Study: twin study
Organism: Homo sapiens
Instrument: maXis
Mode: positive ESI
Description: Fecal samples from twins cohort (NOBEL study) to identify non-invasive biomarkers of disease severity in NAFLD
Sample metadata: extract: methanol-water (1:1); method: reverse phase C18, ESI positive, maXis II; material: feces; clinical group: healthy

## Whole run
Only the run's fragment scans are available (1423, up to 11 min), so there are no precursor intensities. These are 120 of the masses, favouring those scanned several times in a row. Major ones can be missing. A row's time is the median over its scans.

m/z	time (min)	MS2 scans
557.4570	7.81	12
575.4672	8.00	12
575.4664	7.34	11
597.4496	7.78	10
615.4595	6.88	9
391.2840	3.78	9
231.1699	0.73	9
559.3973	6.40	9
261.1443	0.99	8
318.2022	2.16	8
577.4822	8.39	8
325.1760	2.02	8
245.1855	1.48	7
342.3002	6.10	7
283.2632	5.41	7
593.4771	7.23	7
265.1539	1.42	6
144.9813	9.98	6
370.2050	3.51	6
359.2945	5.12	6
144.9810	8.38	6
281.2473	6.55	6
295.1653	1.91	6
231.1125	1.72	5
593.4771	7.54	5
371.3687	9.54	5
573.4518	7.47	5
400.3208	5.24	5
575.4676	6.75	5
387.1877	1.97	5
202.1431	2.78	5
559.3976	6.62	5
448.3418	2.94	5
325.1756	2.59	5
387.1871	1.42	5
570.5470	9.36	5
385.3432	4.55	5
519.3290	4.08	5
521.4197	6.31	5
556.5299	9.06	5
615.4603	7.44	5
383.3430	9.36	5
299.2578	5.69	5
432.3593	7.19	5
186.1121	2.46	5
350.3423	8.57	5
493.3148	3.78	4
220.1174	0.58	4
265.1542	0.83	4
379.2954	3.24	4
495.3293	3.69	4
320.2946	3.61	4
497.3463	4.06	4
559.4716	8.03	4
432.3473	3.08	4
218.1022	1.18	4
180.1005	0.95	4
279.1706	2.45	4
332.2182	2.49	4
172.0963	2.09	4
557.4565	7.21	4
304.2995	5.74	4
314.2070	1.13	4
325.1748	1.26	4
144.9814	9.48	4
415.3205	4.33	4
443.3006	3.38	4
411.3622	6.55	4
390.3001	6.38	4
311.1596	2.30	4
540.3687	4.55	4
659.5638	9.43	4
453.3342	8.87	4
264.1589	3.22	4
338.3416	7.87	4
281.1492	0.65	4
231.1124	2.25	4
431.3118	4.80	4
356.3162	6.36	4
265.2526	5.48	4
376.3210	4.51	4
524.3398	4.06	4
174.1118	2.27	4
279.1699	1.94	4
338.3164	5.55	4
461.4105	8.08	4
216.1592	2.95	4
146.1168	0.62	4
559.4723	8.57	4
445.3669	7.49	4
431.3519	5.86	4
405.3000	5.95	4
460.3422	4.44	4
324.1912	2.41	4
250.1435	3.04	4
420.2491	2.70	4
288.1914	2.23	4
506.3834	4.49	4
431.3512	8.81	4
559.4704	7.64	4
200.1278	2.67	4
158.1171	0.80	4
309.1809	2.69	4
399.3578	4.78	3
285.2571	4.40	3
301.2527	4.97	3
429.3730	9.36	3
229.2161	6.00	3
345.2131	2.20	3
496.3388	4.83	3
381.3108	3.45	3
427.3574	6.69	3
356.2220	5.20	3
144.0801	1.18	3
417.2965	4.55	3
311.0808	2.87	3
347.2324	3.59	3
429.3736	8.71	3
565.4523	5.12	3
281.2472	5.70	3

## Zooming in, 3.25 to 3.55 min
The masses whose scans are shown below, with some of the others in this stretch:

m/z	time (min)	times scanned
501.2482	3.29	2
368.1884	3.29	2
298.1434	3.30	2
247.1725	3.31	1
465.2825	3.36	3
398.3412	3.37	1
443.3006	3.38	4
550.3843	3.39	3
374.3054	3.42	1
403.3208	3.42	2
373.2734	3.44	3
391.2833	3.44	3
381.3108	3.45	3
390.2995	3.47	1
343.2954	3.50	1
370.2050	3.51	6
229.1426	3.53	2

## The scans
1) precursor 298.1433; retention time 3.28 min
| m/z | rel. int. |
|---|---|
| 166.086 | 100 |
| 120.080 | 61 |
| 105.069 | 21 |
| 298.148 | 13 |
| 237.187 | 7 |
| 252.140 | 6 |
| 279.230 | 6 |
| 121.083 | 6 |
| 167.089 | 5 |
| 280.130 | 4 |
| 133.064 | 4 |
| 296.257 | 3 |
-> Ion C18H20NO3+, likely [M+H]+ of C18H19NO3; structure open. (p = 0.95). Class: Carboxylic acids and derivatives.
Peaks: 166.086 C9H12NO2+ loss of C9H8O; 120.080 C8H10N+ loss of C10H10O3; 105.069 C8H9+ loss of C10H11NO3

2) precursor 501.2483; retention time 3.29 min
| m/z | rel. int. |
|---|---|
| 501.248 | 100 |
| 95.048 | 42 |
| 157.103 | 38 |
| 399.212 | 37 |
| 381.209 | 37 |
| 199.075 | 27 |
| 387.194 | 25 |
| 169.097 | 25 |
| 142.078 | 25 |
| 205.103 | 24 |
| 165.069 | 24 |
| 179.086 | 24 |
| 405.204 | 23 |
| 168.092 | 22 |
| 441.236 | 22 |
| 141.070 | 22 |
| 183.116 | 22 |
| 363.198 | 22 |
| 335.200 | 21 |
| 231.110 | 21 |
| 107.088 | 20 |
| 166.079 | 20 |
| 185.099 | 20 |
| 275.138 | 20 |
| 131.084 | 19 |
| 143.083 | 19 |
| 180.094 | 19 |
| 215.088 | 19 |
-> Tentative composition C28H37O8+.

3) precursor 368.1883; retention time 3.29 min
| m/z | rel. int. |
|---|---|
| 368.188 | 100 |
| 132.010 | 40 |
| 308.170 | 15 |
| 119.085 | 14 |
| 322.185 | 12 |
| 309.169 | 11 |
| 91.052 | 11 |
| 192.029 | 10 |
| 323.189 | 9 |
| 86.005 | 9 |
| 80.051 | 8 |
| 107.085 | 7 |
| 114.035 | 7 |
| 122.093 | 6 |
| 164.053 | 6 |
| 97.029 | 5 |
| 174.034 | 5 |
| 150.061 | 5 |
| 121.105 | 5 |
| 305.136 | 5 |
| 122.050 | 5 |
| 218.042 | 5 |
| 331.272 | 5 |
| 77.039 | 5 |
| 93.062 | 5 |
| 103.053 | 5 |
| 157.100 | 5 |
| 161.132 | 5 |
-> Tentative composition C19H30NO4S+.

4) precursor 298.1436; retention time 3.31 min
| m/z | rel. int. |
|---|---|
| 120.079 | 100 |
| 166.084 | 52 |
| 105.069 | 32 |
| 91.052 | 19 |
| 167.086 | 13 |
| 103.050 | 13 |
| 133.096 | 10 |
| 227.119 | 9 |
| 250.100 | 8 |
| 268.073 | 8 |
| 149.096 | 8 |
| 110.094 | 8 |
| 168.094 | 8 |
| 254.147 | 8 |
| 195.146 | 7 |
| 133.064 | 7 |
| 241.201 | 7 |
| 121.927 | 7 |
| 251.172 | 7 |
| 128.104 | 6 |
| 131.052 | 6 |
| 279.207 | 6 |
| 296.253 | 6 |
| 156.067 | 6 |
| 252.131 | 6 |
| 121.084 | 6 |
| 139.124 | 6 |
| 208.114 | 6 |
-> Ion C18H20NO3+, likely [M+H]+ of C18H19NO3; structure open. (p = 0.81).
Peaks: 166.084 C9H12NO2+ loss of C9H8O; 149.096 C10H13O+ loss of C8H7NO2; 133.064 C9H9O+ loss of C9H11NO2; 120.079 C8H10N+ loss of C10H10O3; 105.069 C8H9+ loss of C10H11NO3
Structure candidates for C18H19NO3 [M+H]+, most likely first: 0.14 3-phenyl-2-(3-phenylpropanoylamino)propanoic acid, O=C(CCc1ccccc1)NC(Cc1ccccc1)C(=O)O; 0.86 something else

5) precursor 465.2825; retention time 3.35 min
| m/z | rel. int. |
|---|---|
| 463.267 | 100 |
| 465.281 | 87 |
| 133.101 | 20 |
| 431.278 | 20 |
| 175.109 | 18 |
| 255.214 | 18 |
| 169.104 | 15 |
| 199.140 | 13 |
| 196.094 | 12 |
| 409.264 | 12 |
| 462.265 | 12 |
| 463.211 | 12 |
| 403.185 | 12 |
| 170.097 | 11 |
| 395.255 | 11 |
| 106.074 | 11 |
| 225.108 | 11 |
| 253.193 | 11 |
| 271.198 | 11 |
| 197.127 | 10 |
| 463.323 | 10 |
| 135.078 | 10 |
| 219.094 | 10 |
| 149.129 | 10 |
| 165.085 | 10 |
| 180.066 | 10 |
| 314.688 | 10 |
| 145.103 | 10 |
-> Tentative composition C26H41O7+. A better scan would help confirm this.

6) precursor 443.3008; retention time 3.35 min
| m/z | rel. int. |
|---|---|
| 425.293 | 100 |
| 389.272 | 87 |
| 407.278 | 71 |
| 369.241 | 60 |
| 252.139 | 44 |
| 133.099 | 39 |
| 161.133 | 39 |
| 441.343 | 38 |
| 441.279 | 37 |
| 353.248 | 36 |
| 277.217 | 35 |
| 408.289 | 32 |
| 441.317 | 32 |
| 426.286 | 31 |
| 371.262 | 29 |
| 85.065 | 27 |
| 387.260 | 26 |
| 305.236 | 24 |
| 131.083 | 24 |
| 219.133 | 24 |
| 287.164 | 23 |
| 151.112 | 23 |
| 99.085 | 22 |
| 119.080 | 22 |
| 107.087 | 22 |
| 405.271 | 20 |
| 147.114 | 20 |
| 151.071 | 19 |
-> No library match. No formula scored well. Losses from the precursor: 2 H2O to 407.278. Low-mass fragments fit 85.065 C5H9O+.

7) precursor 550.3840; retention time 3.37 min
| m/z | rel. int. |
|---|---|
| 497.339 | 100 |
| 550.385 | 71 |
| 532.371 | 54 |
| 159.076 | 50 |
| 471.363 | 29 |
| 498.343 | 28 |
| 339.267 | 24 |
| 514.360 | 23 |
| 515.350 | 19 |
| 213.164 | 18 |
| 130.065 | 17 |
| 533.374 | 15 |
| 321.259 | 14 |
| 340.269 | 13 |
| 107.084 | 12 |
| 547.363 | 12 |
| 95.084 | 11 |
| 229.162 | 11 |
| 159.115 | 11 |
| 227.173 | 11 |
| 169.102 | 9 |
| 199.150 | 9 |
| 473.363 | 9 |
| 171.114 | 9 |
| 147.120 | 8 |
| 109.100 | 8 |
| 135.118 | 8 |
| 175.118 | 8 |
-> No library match. No formula scored well. Losses from the precursor: H2O to 532.371, 2 H2O to 514.360. Low-mass fragments fit 159.115 C12H15+, 130.065 C9H8N+, 109.100 C8H13+.

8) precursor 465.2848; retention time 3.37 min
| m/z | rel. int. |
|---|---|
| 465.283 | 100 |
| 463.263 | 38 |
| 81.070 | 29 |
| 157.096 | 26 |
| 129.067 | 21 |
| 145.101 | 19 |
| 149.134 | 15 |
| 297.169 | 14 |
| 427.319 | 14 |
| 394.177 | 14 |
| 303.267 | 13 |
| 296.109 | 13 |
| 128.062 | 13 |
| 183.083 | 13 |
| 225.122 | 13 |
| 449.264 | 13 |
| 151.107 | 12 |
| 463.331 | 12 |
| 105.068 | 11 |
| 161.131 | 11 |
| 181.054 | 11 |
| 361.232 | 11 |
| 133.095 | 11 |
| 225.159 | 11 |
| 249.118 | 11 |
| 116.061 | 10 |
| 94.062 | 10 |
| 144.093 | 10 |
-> Tentative composition C26H41O7+. A better scan would help confirm this. Much of the strong signal is not assigned to this ion.

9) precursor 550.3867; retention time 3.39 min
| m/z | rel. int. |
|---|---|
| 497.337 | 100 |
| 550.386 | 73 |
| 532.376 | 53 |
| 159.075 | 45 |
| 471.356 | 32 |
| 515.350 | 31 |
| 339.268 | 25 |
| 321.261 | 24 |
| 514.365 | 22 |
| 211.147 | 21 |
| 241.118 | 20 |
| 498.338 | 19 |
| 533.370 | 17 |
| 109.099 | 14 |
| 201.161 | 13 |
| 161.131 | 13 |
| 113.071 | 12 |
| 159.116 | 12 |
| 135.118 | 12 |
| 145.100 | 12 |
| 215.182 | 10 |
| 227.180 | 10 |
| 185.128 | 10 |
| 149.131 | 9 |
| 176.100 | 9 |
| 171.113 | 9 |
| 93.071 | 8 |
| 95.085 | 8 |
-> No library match. No formula scored well. Losses from the precursor: 2 H2O to 514.365. Low-mass fragments fit 161.131 C12H17+, 159.116 C12H15+, 149.131 C11H17+, 145.100 C11H13+, 113.071 C5H9N2O+, 95.085 C7H11+.

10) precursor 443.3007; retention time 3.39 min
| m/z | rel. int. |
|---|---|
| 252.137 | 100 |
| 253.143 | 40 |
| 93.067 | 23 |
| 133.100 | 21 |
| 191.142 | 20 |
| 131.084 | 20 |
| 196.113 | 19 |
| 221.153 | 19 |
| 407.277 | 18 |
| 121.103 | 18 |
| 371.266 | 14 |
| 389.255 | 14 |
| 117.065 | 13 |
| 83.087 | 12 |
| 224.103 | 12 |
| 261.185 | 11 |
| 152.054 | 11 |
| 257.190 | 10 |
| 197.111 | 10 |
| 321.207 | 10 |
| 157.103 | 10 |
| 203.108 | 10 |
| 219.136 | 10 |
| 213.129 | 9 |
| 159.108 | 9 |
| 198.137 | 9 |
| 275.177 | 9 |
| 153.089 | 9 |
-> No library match. No formula scored well. Losses from the precursor: 2 H2O to 407.277. Low-mass fragments fit 133.100 C10H13+, 131.084 C10H11+, 117.065 C4H9N2O2+.

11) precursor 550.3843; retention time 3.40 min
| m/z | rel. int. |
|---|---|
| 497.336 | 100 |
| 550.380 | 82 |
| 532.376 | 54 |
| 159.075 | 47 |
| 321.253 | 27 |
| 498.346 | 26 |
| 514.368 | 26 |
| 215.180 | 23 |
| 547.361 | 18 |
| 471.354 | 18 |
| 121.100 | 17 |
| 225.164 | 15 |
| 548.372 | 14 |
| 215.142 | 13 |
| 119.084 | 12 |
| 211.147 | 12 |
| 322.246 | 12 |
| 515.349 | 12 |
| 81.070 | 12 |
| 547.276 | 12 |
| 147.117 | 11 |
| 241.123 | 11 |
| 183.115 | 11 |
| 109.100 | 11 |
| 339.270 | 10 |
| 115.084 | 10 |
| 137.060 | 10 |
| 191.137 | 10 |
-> Composition C30H52N3O6+; not identified further.

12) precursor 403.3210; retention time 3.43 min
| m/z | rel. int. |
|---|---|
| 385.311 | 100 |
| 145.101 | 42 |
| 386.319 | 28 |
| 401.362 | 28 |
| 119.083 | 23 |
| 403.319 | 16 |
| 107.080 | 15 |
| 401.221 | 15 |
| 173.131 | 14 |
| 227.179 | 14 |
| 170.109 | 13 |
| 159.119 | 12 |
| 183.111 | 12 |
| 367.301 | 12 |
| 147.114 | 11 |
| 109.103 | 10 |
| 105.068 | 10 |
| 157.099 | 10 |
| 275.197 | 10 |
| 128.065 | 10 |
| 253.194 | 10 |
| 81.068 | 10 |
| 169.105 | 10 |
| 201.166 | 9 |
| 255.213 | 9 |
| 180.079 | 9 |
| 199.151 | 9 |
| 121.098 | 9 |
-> Tentative composition C26H43O3+.

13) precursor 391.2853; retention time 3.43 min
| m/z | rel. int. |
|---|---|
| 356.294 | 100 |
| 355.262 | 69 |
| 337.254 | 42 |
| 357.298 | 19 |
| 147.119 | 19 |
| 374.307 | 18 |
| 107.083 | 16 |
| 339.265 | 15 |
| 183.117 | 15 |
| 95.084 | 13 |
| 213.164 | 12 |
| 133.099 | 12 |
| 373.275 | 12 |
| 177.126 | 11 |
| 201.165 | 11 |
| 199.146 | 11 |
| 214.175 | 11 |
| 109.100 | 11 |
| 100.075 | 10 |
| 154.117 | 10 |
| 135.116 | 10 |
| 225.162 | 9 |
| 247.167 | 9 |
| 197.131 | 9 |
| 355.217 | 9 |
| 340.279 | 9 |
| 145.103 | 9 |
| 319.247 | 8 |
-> Composition C24H39O4+; not identified further. A better scan would help confirm this.

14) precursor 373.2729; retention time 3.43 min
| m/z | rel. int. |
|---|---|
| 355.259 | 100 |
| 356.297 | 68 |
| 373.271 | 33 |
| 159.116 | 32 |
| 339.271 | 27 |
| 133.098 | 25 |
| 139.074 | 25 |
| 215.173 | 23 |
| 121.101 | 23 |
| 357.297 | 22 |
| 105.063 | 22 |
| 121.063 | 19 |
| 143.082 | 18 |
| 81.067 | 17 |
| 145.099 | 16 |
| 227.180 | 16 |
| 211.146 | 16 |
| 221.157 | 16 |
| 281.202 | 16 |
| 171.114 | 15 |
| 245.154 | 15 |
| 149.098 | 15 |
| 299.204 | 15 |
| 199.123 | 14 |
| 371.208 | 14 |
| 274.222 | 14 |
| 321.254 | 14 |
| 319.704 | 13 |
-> Composition C24H37O3+; not identified further. Much of the strong signal is not assigned to this ion.

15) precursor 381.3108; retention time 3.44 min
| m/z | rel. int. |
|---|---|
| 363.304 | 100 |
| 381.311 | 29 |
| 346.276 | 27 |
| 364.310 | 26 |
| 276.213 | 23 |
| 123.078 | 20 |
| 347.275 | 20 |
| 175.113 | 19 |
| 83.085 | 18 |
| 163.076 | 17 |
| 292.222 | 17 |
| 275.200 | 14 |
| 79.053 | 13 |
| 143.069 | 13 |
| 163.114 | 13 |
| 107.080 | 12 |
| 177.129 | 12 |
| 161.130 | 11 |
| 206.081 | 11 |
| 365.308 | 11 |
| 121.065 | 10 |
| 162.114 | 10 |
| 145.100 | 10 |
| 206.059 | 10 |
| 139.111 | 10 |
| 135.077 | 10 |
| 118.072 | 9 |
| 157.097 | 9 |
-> Tentative composition C22H41N2O3+. A better scan would help confirm this.

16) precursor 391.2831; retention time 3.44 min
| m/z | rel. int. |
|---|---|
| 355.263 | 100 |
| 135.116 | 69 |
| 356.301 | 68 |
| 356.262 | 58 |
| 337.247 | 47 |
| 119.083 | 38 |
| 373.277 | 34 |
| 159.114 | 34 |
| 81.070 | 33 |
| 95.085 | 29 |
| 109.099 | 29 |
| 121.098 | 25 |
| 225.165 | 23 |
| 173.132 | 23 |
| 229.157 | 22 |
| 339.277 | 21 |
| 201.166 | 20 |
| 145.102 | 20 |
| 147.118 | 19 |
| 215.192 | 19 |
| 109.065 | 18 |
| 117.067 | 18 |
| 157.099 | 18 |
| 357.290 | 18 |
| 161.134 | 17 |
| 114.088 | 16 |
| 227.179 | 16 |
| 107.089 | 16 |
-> Composition C24H39O4+; not identified further. Much of the strong signal is not assigned to this ion.

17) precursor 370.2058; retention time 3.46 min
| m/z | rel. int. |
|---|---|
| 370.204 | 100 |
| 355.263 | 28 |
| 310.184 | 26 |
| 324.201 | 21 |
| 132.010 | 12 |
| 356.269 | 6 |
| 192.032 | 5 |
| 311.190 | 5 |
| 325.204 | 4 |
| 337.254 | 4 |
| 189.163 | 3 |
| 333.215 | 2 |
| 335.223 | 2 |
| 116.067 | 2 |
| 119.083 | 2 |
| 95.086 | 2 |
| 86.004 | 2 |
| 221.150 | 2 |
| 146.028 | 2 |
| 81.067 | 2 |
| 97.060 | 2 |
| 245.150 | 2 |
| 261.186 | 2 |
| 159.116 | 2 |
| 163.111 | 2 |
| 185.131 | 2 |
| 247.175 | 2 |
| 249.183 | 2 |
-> Tentative composition C19H32NO4S+. A better scan would help confirm this.

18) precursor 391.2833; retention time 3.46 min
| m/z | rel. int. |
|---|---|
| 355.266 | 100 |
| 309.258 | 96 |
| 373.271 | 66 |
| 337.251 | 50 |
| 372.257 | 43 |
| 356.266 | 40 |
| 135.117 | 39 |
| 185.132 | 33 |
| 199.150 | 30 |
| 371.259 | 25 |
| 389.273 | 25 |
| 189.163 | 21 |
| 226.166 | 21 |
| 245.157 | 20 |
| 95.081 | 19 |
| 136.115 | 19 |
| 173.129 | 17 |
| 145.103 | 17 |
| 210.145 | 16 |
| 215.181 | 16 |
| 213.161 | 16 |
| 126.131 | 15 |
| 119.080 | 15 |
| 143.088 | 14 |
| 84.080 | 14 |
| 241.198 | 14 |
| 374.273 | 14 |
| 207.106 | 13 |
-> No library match. No formula scored well. Losses from the precursor: H2O to 373.271. Low-mass fragments fit 84.080 C5H10N+.

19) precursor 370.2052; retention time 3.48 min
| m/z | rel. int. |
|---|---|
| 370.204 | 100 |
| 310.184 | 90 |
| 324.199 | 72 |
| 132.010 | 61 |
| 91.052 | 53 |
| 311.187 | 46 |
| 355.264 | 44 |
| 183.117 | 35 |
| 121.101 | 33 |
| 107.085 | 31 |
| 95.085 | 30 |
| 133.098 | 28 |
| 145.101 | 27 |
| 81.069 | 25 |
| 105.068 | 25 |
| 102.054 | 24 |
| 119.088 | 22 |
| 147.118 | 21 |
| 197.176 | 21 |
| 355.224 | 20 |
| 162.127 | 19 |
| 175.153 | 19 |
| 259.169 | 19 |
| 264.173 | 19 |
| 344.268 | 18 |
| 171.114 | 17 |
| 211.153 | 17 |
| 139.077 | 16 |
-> Tentative composition C19H32NO4S+. A better scan would help confirm this.

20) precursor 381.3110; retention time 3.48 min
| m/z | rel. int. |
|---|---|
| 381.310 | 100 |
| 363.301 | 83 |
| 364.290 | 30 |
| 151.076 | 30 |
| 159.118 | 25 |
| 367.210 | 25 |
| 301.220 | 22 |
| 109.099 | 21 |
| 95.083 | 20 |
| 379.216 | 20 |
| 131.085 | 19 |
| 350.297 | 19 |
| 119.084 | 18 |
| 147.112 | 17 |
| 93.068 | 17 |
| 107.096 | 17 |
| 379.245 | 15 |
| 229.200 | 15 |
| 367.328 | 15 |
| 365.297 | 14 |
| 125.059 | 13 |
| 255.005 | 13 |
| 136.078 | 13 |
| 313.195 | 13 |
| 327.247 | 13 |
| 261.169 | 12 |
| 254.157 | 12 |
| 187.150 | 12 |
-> Tentative composition C22H41N2O3+. A better scan would help confirm this. Much of the strong signal is not assigned to this ion.

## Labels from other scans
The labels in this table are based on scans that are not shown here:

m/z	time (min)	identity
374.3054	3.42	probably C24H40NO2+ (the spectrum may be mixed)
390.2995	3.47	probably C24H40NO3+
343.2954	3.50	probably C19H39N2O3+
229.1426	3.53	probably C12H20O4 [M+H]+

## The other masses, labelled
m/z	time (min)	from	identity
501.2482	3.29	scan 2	tentatively C28H37O8+
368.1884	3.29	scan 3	tentatively C19H30NO4S+
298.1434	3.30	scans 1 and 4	probably C18H19NO3 [M+H]+
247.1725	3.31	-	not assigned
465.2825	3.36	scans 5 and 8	tentatively C26H41O7+
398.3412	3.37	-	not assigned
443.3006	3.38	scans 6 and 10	not assigned
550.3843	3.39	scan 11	probably C30H52N3O6+
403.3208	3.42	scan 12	tentatively C26H43O3+
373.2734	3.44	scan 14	probably C24H37O3+ (the spectrum may be mixed)
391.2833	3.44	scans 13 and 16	probably C24H39O4+
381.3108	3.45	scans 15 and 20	tentatively C22H41N2O3+
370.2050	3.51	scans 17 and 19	tentatively C19H32NO4S+